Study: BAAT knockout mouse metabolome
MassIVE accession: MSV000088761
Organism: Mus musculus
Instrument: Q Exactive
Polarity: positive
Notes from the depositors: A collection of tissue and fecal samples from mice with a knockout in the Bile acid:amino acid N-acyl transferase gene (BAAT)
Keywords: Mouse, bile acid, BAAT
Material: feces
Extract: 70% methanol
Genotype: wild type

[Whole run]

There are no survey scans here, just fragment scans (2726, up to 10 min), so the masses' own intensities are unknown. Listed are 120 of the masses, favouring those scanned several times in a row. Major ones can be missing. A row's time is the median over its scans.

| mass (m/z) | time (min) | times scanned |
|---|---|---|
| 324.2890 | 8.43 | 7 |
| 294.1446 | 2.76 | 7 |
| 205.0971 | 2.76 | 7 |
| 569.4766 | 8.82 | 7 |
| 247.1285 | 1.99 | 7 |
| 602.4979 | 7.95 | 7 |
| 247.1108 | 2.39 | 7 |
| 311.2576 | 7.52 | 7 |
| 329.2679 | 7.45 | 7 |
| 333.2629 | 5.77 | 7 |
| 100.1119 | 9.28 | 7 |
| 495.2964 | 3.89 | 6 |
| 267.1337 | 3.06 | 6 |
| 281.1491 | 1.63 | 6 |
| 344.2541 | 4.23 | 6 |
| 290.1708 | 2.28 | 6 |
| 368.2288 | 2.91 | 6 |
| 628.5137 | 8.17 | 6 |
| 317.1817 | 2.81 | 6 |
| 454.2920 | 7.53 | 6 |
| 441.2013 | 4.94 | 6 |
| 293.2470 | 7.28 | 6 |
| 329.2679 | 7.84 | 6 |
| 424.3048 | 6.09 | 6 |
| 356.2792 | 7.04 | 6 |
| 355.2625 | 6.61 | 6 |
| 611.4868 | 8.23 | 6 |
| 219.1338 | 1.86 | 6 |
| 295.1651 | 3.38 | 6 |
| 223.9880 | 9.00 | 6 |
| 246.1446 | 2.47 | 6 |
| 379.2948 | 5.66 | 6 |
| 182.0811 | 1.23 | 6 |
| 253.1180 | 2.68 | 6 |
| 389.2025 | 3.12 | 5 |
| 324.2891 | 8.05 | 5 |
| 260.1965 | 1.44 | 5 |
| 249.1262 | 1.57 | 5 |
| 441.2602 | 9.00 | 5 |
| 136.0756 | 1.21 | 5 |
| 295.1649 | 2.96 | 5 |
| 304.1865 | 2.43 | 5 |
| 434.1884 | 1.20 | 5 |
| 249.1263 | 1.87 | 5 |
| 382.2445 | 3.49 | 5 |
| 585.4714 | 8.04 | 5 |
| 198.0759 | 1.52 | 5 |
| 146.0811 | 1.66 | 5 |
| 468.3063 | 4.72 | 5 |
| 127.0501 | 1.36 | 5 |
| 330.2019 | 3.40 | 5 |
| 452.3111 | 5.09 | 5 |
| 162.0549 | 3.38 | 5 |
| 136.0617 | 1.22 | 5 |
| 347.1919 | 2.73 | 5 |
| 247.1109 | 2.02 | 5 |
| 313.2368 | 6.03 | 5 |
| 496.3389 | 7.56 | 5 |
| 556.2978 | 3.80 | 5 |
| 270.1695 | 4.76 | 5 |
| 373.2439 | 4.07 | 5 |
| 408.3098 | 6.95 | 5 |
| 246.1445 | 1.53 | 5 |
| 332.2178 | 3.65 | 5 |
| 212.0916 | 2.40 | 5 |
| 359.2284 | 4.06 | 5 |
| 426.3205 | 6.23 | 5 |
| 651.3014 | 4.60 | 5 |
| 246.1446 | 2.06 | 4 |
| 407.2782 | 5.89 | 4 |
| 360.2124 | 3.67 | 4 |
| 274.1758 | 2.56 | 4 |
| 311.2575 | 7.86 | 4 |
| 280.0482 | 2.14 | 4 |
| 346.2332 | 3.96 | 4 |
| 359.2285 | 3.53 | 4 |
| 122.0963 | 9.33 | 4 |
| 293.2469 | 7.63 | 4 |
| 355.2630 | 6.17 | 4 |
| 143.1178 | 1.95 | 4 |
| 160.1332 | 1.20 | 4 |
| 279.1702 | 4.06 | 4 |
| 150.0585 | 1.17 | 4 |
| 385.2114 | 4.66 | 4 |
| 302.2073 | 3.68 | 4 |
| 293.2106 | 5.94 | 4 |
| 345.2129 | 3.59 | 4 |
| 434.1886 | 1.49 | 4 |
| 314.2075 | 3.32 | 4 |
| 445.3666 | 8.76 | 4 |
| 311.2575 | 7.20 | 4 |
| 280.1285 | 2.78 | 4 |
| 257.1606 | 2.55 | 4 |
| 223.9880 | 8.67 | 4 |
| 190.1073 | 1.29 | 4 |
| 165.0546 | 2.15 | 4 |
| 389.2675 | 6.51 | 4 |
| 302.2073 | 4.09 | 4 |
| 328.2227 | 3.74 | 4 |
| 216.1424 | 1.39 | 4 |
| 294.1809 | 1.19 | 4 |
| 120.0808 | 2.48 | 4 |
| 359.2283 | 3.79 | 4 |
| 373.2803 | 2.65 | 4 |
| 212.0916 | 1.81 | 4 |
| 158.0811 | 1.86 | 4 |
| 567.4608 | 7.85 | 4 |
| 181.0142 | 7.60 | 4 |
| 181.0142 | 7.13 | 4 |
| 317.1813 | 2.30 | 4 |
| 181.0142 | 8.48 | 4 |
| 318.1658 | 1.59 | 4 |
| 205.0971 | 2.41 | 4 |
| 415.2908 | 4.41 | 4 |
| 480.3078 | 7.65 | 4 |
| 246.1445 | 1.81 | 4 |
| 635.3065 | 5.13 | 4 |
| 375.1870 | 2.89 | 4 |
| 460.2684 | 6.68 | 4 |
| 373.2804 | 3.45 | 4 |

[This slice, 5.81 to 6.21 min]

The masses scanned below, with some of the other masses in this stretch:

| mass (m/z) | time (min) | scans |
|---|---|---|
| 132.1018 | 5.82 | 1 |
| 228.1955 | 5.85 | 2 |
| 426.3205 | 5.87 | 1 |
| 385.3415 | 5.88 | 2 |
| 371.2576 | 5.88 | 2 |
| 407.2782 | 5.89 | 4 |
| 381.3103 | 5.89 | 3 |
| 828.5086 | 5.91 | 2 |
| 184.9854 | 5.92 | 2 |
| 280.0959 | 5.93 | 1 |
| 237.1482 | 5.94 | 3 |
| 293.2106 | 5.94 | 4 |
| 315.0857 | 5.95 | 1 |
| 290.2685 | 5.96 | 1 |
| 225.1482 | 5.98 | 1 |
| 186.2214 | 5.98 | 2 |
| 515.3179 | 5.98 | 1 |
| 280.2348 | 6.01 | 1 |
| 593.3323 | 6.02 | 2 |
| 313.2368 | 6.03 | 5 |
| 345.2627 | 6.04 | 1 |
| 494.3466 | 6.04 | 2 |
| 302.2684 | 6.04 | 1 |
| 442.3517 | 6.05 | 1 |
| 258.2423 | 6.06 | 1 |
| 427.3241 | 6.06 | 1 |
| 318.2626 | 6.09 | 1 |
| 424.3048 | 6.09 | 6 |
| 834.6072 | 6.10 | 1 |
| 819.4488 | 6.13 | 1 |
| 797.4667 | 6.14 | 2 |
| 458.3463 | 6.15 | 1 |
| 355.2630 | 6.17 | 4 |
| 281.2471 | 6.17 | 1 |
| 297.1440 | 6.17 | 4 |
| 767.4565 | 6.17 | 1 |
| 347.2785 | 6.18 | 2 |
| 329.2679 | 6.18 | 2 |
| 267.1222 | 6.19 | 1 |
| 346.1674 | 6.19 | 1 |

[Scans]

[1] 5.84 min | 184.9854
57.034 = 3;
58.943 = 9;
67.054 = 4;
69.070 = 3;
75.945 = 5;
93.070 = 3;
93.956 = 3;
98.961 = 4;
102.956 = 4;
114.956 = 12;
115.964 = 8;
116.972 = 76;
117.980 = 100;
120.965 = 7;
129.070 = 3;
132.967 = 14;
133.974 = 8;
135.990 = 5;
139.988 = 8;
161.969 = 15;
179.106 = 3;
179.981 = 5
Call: Likely inorganic or metal-containing ion.

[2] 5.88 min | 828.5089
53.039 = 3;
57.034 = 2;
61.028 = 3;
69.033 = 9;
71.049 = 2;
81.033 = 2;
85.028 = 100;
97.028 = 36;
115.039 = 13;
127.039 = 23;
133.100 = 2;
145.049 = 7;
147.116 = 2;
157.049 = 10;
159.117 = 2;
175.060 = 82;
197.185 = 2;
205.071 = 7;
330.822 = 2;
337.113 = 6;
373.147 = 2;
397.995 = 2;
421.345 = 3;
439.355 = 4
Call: C43H74NO14+; most likely C43H70O14 as [M+NH4]+. No structure assigned.
Fragment ions:
- 69.033 = C4H5O+
- 85.028 = C4H5O2+
- 97.028 = C5H5O2+
- 115.039 = C5H7O3+
- 127.039 = C6H7O3+
- 145.049 = C6H9O4+
- 157.049 = C7H9O4+
- 175.060 = C7H11O5+
- 205.071 = C8H13O6+
- 337.113 = C13H21O10+
- 439.355 = C30H47O2+

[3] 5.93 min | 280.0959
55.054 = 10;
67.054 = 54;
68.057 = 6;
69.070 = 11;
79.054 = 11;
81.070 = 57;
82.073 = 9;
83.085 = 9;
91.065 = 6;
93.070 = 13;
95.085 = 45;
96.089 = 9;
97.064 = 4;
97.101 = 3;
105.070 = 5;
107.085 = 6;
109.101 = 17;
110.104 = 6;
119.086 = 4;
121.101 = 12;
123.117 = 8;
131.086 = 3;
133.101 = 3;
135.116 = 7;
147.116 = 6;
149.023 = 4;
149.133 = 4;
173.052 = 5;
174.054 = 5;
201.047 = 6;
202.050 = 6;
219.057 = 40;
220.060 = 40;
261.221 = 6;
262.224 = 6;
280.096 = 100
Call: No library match. Candidate ion formulas, none certain: C17H14NO3+ 0.27. Losses from the precursor: C6H6 to 202.050. By mass alone: 133.101 C10H13+, 131.086 C10H11+, 123.117 C9H15+, 121.101 C9H13+, 119.086 C9H11+, 109.101 C8H13+, 107.085 C8H11+, 105.070 C8H9+, 97.101 C7H13+, 97.064 C6H9O+, 95.085 C7H11+, 93.070 C7H9+, 83.085 C6H11+, 81.070 C6H9+, 79.054 C6H7+, 69.070 C5H9+, 67.054 C5H7+, 55.054 C4H7+.

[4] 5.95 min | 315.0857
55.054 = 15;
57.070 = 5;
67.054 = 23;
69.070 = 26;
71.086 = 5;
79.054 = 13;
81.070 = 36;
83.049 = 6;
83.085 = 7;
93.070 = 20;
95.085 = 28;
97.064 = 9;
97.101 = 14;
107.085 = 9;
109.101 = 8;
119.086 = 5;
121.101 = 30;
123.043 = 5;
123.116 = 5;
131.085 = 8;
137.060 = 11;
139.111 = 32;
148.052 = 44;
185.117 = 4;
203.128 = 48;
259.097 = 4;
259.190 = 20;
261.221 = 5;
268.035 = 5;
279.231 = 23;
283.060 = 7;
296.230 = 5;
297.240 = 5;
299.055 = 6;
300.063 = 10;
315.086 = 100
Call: C17H15O6+; most likely C17H14O6 as [M+H]+. No structure assigned.
Fragment ions:
- 55.054 = C4H7+
- 67.054 = C5H7+
- 69.070 = C5H9+
- 79.054 = C6H7+
- 81.070 = C6H9+
- 83.049 = C5H7O+
- 93.070 = C7H9+
- 97.064 = C6H9O+
- 119.086 = C9H11+
- 123.043 = C7H7O2+
- 131.085 = C10H11+
- 137.060 = C8H9O2+
- 148.052 = C9H8O2+•
- 259.097 = C15H15O4+ loss of C2O2
- 268.035 = C15H8O5+•
- 283.060 = C16H11O5+ loss of CH4O
- 299.055 = C16H11O6+ loss of CH4
- 300.063 = C16H12O6+•
- 315.086 = C17H15O6+ precursor
Possible structures for C17H14O6 [M+H]+ (probability):
- COc1ccc(C=C2Oc3cc(O)cc(O)c3C2=O)c(OC)c1, p=47%
- COc1ccc(C=C2Oc3c(ccc(O)c3O)C2=O)c(OC)c1, p=11%
- COc1ccc(OC)c(C=C2Oc3cc(O)cc(O)c3C2=O)c1, p=3%
- not listed, p=39%

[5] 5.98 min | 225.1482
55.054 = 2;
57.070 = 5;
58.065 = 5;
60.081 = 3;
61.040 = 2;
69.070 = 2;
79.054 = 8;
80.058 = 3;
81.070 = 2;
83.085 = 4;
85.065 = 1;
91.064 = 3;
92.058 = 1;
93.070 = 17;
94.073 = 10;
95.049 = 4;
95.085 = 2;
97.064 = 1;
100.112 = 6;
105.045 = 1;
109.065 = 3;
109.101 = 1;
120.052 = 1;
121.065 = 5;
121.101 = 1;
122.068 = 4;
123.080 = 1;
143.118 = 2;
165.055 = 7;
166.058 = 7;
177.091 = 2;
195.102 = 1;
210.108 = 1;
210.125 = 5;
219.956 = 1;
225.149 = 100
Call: C13H21O3+; most likely C13H20O3 as [M+H]+. No structure assigned.
Fragment ions:
- 55.054 = C4H7+
- 57.070 = C4H9+
- 69.070 = C5H9+
- 79.054 = C6H7+
- 81.070 = C6H9+
- 83.085 = C6H11+
- 85.065 = C5H9O+
- 93.070 = C7H9+
- 95.049 = C6H7O+
- 95.085 = C7H11+
- 97.064 = C6H9O+
- 109.065 = C7H9O+
- 109.101 = C8H13+
- 121.065 = C8H9O+
- 121.101 = C9H13+
- 123.080 = C8H11O+
- 177.091 = C11H13O2+
- 195.102 = C11H15O3+ loss of C2H6
- 210.125 = C12H18O3+•
- 225.149 = C13H21O3+ precursor

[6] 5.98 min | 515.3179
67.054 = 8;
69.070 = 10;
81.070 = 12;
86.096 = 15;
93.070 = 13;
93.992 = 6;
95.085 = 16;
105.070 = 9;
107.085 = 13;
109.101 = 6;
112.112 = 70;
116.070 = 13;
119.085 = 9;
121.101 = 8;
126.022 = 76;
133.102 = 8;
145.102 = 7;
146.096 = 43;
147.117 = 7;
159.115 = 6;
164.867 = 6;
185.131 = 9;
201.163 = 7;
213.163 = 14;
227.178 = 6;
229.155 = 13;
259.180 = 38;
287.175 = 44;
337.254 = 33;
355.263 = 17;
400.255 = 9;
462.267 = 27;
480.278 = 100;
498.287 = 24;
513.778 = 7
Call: Best ion formula, uncertain: C23H43N6O7+. This spectrum alone may not be enough to confirm it.
Fragment ions:
- 67.054 = C5H7+
- 69.070 = C5H9+
- 81.070 = C6H9+
- 86.096 = C5H12N+
- 93.070 = C7H9+
- 93.992 = C4NO2+
- 95.085 = C7H11+
- 105.070 = C8H9+
- 107.085 = C8H11+
- 109.101 = C8H13+
- 112.112 = C7H14N+
- 116.070 = C5H10NO2+
- 119.085 = C9H11+
- 121.101 = C9H13+
- 133.102 = C10H13+
- 145.102 = C11H13+
- 146.096 = C10H12N+
- 147.117 = C11H15+
- 185.131 = C14H17+
- 201.163 = C15H21+
- 213.163 = C16H21+
- 229.155 = C11H21N2O3+
- 259.180 = C16H23N2O+
- 355.263 = C22H33N3O+•
- 400.255 = C18H34N5O5+

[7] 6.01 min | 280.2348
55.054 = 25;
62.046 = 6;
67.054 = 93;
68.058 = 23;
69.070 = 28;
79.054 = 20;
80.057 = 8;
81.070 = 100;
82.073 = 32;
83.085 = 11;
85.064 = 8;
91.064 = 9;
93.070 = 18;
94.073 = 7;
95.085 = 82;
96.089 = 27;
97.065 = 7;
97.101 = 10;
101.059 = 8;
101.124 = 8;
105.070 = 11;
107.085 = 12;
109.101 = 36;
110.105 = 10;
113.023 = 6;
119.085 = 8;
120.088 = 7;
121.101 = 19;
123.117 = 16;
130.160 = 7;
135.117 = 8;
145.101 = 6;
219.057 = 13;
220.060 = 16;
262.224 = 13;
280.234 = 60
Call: The ion is C18H31O2+. Class: Fatty Acyls. The selected precursor is its M+1 isotope peak.

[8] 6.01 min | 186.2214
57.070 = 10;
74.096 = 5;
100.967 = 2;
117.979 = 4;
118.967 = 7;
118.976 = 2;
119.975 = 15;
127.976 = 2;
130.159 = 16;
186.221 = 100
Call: The ion is C12H28N+.

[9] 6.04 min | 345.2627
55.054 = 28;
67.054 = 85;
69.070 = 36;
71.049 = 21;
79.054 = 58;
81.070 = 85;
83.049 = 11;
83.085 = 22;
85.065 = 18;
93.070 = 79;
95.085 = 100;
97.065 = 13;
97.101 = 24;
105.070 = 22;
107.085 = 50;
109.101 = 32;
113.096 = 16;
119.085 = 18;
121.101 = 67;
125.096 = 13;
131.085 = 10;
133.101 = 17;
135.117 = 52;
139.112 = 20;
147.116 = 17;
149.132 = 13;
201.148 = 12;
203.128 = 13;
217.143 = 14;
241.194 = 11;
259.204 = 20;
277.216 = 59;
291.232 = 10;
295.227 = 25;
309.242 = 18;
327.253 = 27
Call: Tentatively the lipid FA 18:1;O3 methyl ester (C19H36O5, [M+H]+).
Fragment ions:
- 55.054 = C4H7+
- 67.054 = C5H7+
- 69.070 = C5H9+
- 71.049 = C4H7O+
- 79.054 = C6H7+
- 81.070 = C6H9+
- 83.049 = C5H7O+
- 83.085 = C6H11+
- 85.065 = C5H9O+
- 93.070 = C7H9+
- 95.085 = C7H11+
- 97.065 = C6H9O+
- 97.101 = C7H13+
- 105.070 = C8H9+
- 107.085 = C8H11+
- 109.101 = C8H13+
- 113.096 = C7H13O+
- 119.085 = C9H11+
- 121.101 = C9H13+
- 125.096 = C8H13O+
- 131.085 = C10H11+
- 133.101 = C10H13+
- 135.117 = C10H15+
- 139.112 = C9H15O+
- 147.116 = C11H15+
- 149.132 = C11H17+
- 201.148 = C11H21O3+
- 203.128 = C10H19O4+
- 217.143 = C11H21O4+
- 241.194 = C18H25+
- 277.216 = C18H29O2+
- 291.232 = C19H31O2+ loss of 3 H2O
- 295.227 = C18H31O3+
- 309.242 = C19H33O3+ loss of 2 H2O
- 327.253 = C19H35O4+ loss of H2O

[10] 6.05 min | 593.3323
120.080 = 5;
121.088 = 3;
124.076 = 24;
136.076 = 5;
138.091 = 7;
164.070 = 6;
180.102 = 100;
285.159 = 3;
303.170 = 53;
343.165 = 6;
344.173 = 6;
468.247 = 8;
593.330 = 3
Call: Likely Urobilinogen, CCC1=C(C)C(Cc2[nH]c(Cc3[nH]c(CC4NC(=O)C(C)=C4CC)c(C)c3CCC(=O)O)c(CCC(=O)O)c2C)NC1=O (C33H44N4O6, [M+H]+). Class: Tetrapyrroles and derivatives.
Fragment ions:
- 120.080 = C8H10N+
- 124.076 = C7H10NO+
- 136.076 = C8H10NO+
- 138.091 = C8H12NO+
- 164.070 = C9H10NO2+
- 180.102 = C10H14NO2+
- 303.170 = C17H23N2O3+
- 343.165 = C19H23N2O4+
- 468.247 = C26H34N3O5+
- 593.330 = C33H45N4O6+ precursor
Possible structures for C33H44N4O6 [M+H]+ (probability):
- Urobilinogen, CCC1=C(C)C(Cc2[nH]c(Cc3[nH]c(CC4NC(=O)C(C)=C4CC)c(C)c3CCC(=O)O)c(CCC(=O)O)c2C)NC1=O, p=71%
- CCC1=C(C)C(Cc2[nH]c(Cc3[nH]c(CC4NC(=O)C(CC)=C4C)c(C)c3CCC(=O)O)c(CCC(=O)O)c2C)NC1=O, p=6%
- not listed, p=23%

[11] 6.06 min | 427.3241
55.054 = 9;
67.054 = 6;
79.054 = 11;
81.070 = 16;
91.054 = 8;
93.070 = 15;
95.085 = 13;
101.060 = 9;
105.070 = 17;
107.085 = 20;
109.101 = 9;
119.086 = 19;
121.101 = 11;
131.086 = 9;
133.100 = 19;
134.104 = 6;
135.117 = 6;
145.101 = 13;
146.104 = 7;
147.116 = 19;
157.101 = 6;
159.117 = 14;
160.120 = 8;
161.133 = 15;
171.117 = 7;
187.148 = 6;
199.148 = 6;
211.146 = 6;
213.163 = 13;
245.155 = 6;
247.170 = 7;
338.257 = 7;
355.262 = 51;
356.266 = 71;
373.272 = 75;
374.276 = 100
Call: The ion is C24H44NO5+. Class: Steroids and steroid derivatives. The selected precursor is its M+1 isotope peak.

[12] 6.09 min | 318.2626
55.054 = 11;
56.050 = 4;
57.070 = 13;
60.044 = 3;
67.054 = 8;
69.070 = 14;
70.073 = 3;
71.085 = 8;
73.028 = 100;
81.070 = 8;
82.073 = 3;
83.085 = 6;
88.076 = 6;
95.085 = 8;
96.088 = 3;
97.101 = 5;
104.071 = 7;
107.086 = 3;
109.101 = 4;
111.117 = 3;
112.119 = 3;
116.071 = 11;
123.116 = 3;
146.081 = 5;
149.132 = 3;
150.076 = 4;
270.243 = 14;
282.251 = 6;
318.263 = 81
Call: Best ion formula, uncertain: C17H36NO4+.
Fragment ions:
- 55.054 = C4H7+
- 56.050 = C3H6N+
- 57.070 = C4H9+
- 67.054 = C5H7+
- 69.070 = C5H9+
- 71.085 = C5H11+
- 73.028 = C3H5O2+
- 81.070 = C6H9+
- 83.085 = C6H11+
- 88.076 = C4H10NO+
- 95.085 = C7H11+
- 97.101 = C7H13+
- 104.071 = C4H10NO2+
- 109.101 = C8H13+
- 116.071 = C5H10NO2+
- 146.081 = C6H12NO3+
- 270.243 = C16H32NO2+ loss of CH4O2
- 318.263 = C17H36NO4+ precursor

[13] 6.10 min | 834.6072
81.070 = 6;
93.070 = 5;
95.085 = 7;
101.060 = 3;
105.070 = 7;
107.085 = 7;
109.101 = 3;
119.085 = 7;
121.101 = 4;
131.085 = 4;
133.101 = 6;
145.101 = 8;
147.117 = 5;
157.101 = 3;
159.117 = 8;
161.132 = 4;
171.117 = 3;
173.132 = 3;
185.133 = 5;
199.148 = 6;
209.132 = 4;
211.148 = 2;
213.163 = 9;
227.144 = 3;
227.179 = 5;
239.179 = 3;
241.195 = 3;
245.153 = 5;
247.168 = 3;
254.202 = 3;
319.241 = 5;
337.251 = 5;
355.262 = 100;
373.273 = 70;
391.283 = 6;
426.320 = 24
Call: [2M+NH4]+ of C24H40O5; best candidate, uncertain: cholic acid, CC(CCC(=O)O)C1CCC2C3C(O)CC4CC(O)CCC4(C)C3CC(O)C12C. Class: Steroids and steroid derivatives. This ion alone may not settle the call.
Fragment ions:
- 81.070 = C6H9+
- 93.070 = C7H9+
- 95.085 = C7H11+
- 105.070 = C8H9+
- 107.085 = C8H11+
- 119.085 = C9H11+
- 133.101 = C10H13+
- 145.101 = C11H13+
- 147.117 = C11H15+
- 159.117 = C12H15+
- 185.133 = C14H17+
- 199.148 = C15H19+
- 213.163 = C16H21+
- 227.179 = C17H23+
- 245.153 = C16H21O2+
- 319.241 = C24H31+
- 337.251 = C24H33O+
- 355.262 = C24H35O2+
- 373.273 = C24H37O3+
- 391.283 = C24H39O4+
- 426.320 = C24H44NO5+

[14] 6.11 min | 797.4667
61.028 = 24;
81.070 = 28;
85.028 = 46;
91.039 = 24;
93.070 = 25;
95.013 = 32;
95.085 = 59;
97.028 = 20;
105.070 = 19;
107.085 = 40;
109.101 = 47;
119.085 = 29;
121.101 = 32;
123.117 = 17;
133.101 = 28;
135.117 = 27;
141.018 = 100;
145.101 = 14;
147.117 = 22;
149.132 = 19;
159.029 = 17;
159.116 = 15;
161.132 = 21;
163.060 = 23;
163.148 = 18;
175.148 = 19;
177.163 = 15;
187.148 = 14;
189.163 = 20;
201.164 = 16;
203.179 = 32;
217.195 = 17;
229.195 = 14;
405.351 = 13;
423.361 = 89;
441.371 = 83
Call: [M+H]+ of C42H68O14; a weak lead is Soyasaponin III, CC1(C)CC(O)C2(C)CCC3(C)C(=CCC4C5(C)CCC(OC6OC(C(=O)O)C(O)C(O)C6OC6OC(CO)C(O)C(O)C6O)C(C)(CO)C5CCC43C)C2C1 or something close to it.
Fragment ions:
- 61.028 = C2H5O2+
- 81.070 = C6H9+
- 85.028 = C4H5O2+
- 91.039 = C3H7O3+
- 93.070 = C7H9+
- 95.013 = C5H3O2+
- 95.085 = C7H11+
- 97.028 = C5H5O2+
- 105.070 = C8H9+
- 107.085 = C8H11+
- 109.101 = C8H13+
- 119.085 = C9H11+
- 121.101 = C9H13+
- 123.117 = C9H15+
- 133.101 = C10H13+
- 135.117 = C10H15+
- 141.018 = C6H5O4+
- 145.101 = C11H13+
- 147.117 = C11H15+
- 149.132 = C11H17+
- 159.029 = C6H7O5+
- 159.116 = C12H15+
- 161.132 = C12H17+
- 163.060 = C6H11O5+
- 163.148 = C12H19+
- 175.148 = C13H19+
- 177.163 = C13H21+
- 187.148 = C14H19+
- 189.163 = C14H21+
- 201.164 = C15H21+
- 203.179 = C15H23+
- 217.195 = C16H25+
- 229.195 = C17H25+
- 405.351 = C30H45+
- 423.361 = C30H47O+
- 441.371 = C30H49O2+
Possible structures for C42H68O14 [M+H]+ (probability):
- Soyasaponin III, CC1(C)CC(O)C2(C)CCC3(C)C(=CCC4C5(C)CCC(OC6OC(C(=O)O)C(O)C(O)C6OC6OC(CO)C(O)C(O)C6O)C(C)(CO)C5CCC43C)C2C1, p=29%
- not listed, p=71%

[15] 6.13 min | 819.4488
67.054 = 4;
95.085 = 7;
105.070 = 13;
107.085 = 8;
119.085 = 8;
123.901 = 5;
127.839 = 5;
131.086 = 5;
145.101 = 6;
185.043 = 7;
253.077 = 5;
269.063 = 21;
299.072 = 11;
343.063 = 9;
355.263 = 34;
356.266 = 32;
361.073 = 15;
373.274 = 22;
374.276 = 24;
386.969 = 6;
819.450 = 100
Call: Comes out with scan 14, and the two masses fit one molecule, C42H68O14, as [M+H]+ there and [M+Na]+ here. That would make the ion C42H68NaO14+.
Fragment ions:
- 67.054 = C5H7+
- 95.085 = C7H11+
- 105.070 = C8H9+
- 107.085 = C8H11+
- 119.085 = C9H11+
- 131.086 = C10H11+
- 145.101 = C11H13+
- 269.063 = C10H14NaO7+
- 343.063 = C12H16NaO10+
- 355.263 = C24H35O2+
- 361.073 = C12H18NaO11+
- 373.274 = C24H37O3+
- 819.450 = C42H68NaO14+ precursor
Possible structures for C42H68O14 [M+Na]+ (probability):
- Soyasaponin III, CC1(C)CC(O)C2(C)CCC3(C)C(=CCC4C5(C)CCC(OC6OC(C(=O)O)C(O)C(O)C6OC6OC(CO)C(O)C(O)C6O)C(C)(CO)C5CCC43C)C2C1, p=46%
- CC1(C)CCC2(CO)C(O)CC3(C)C(=CCC4C5(C)CCC(OC6OC(C(=O)O)C(O)C(O)C6OC6OC(CO)C(O)C(O)C6O)C(C)(C)C5CCC43C)C2C1, p=9%
- CC1(C)CC2C3=CCC4C5(C)CCC(OC6OC(C(=O)O)C(O)C(O)C6OC6OC(CO)C(O)C(O)C6O)C(C)(CO)C5CCC4(C)C3(C)CCC2(C)CC1O, p=4%
- CC1(C)CCC2(C(=O)O)CCC3(C)C(CCC4C5(C)CCCC(C)(OC6OC(C(=O)O)C(O)C(O)C6OC6OC(CO)C(O)C(O)C6O)C5CCC43C)C2(C)C1, p=4%
- not listed, p=37%

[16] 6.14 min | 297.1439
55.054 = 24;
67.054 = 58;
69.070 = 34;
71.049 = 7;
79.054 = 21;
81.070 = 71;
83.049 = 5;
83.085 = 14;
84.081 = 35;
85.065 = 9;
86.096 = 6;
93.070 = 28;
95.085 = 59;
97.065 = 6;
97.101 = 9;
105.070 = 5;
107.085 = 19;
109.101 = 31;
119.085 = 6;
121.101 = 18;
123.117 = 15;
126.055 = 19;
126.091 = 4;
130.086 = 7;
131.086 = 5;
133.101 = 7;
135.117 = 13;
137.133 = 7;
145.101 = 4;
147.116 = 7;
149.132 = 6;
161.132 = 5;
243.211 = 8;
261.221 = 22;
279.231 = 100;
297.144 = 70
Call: C14H21N2O5+; most likely C14H20N2O5 as [M+H]+. No structure assigned. Class: Carboxylic acids and derivatives. A better scan would help confirm this.
Fragment ions:
- 55.054 = C4H7+
- 67.054 = C5H7+
- 69.070 = C5H9+
- 71.049 = C4H7O+
- 79.054 = C6H7+
- 81.070 = C6H9+
- 83.049 = C5H7O+
- 83.085 = C6H11+
- 84.081 = C5H10N+
- 85.065 = C5H9O+
- 86.096 = C5H12N+
- 93.070 = C7H9+
- 95.085 = C7H11+
- 97.065 = C6H9O+
- 97.101 = C7H13+
- 105.070 = C8H9+
- 107.085 = C8H11+
- 109.101 = C8H13+
- 119.085 = C9H11+
- 121.101 = C9H13+
- 123.117 = C9H15+
- 126.055 = C6H8NO2+
- 126.091 = C7H12NO+
- 130.086 = C6H12NO2+
- 131.086 = C10H11+
- 133.101 = C10H13+
- 135.117 = C10H15+
- 137.133 = C10H17+
- 145.101 = C11H13+
- 147.116 = C11H15+
- 149.132 = C11H17+
- 161.132 = C12H17+
- 297.144 = C14H21N2O5+ precursor
Possible structures for C14H20N2O5 [M+H]+ (probability):
- CC(=O)NC(CCCCn1cc(O)c(=O)cc1C)C(=O)O (in silico), p=9%
- CC(=O)NC(CCCCn1ccc(=O)c(O)c1C)C(=O)O (in silico), p=6%
- not listed, p=85%

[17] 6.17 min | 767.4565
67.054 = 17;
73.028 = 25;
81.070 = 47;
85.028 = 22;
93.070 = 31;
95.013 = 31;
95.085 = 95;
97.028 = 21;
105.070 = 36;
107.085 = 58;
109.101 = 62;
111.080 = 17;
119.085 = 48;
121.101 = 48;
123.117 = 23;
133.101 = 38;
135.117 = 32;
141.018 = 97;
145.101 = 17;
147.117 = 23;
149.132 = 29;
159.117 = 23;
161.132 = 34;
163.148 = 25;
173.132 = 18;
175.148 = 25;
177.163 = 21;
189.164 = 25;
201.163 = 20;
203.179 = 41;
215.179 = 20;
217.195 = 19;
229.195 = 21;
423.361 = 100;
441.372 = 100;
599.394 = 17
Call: Likely Soyasaponin IV, CC1(C)CC(O)C2(C)CCC3(C)C(=CCC4C5(C)CCC(OC6OC(C(=O)O)C(O)C(O)C6OC6OCC(O)C(O)C6O)C(C)(CO)C5CCC43C)C2C1 or a close isomer (C41H66O13, [M+H]+). Class: Prenol lipids.
Fragment ions:
- 67.054 = C5H7+
- 73.028 = C3H5O2+
- 81.070 = C6H9+
- 85.028 = C4H5O2+
- 93.070 = C7H9+
- 95.013 = C5H3O2+
- 95.085 = C7H11+
- 97.028 = C5H5O2+
- 105.070 = C8H9+
- 107.085 = C8H11+
- 109.101 = C8H13+
- 111.080 = C7H11O+
- 119.085 = C9H11+
- 121.101 = C9H13+
- 123.117 = C9H15+
- 133.101 = C10H13+
- 135.117 = C10H15+
- 141.018 = C6H5O4+
- 145.101 = C11H13+
- 147.117 = C11H15+
- 149.132 = C11H17+
- 159.117 = C12H15+
- 161.132 = C12H17+
- 163.148 = C12H19+
- 173.132 = C13H17+
- 175.148 = C13H19+
- 177.163 = C13H21+
- 189.164 = C14H21+
- 201.163 = C15H21+
- 203.179 = C15H23+
- 215.179 = C16H23+
- 217.195 = C16H25+
- 229.195 = C17H25+
- 423.361 = C30H47O+
- 441.372 = C30H49O2+
- 599.394 = C36H55O7+
Possible structures for C41H66O13 [M+H]+ (probability):
- Soyasaponin IV, CC1(C)CC(O)C2(C)CCC3(C)C(=CCC4C5(C)CCC(OC6OC(C(=O)O)C(O)C(O)C6OC6OCC(O)C(O)C6O)C(C)(CO)C5CCC43C)C2C1, p=18%
- not listed, p=82%

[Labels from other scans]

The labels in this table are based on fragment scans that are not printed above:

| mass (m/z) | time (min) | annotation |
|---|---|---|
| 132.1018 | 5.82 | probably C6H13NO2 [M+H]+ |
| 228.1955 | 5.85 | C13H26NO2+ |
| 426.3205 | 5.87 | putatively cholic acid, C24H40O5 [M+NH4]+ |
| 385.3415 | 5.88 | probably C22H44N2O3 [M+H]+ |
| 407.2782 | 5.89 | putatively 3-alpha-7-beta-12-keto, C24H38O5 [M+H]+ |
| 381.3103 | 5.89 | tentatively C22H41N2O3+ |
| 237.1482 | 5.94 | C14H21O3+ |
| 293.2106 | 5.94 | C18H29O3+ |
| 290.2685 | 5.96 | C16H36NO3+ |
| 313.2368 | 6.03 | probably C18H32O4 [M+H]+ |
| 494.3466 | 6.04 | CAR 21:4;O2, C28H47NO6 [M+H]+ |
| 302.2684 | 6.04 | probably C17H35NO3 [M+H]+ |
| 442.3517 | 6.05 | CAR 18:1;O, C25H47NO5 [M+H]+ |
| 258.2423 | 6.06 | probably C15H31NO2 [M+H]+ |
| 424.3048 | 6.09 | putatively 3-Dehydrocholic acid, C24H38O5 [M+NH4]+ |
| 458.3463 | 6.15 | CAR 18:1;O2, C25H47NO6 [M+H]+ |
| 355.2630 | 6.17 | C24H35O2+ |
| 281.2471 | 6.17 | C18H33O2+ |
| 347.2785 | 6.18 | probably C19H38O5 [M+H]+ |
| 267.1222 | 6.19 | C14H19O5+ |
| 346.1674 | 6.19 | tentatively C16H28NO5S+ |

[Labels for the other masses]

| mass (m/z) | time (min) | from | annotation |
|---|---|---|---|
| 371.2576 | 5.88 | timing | probably [M+H-2H2O]+ of the molecule that gives 407.2782 (putatively 3-alpha-7-beta-12-keto) |
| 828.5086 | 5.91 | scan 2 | probably C43H70O14 [M+NH4]+ |
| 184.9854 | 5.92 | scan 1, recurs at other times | probably an inorganic or metal-containing ion (perhaps background, or a peak's tail) |
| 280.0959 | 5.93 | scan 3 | unlabelled |
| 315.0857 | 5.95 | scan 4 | probably C17H14O6 [M+H]+ |
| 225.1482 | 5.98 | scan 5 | probably C13H20O3 [M+H]+ |
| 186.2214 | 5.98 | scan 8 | probably C12H28N+ |
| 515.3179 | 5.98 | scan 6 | tentatively C23H43N6O7+ |
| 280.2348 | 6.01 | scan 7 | perhaps an isotope peak of C18H31O2+ |
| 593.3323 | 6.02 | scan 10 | likely Urobilinogen, C33H44N4O6 [M+H]+ |
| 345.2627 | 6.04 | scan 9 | tentatively FA 18:1;O3 methyl ester, C19H36O5 [M+H]+ |
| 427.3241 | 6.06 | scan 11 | perhaps an isotope peak of C24H44NO5+ |
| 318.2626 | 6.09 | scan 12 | tentatively C17H36NO4+ |
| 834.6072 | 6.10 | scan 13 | tentatively cholic acid, C24H40O5 [2M+NH4]+ |
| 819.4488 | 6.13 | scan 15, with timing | probably [M+Na]+ of the molecule that gives 797.4667 (tentatively Soyasaponin III or an isomer) |
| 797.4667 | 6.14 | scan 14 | tentatively Soyasaponin III or an isomer, C42H68O14 [M+H]+ |
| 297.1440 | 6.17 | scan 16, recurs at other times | probably C14H20N2O5 [M+H]+ (perhaps background, or a peak's tail) |
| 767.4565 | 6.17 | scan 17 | likely Soyasaponin IV or an isomer, C41H66O13 [M+H]+ |
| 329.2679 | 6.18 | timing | probably [M+H-H2O]+ of the molecule that gives 347.2785 (C19H38O5) |

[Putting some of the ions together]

- At 5.89 min, 2 masses probably come from one molecule, putatively 3-alpha-7-beta-12-keto (C24H38O5): 407.2782 [M+H]+ and 371.2576 [M+H-2H2O]+.
- At 6.14 min, 2 masses probably come from one molecule, tentatively Soyasaponin III or an isomer (C42H68O14): 797.4667 [M+H]+ and 819.4488 [M+Na]+.
- At 6.18 min, 2 masses probably come from one molecule, C19H38O5: 347.2785 [M+H]+ and 329.2679 [M+H-H2O]+.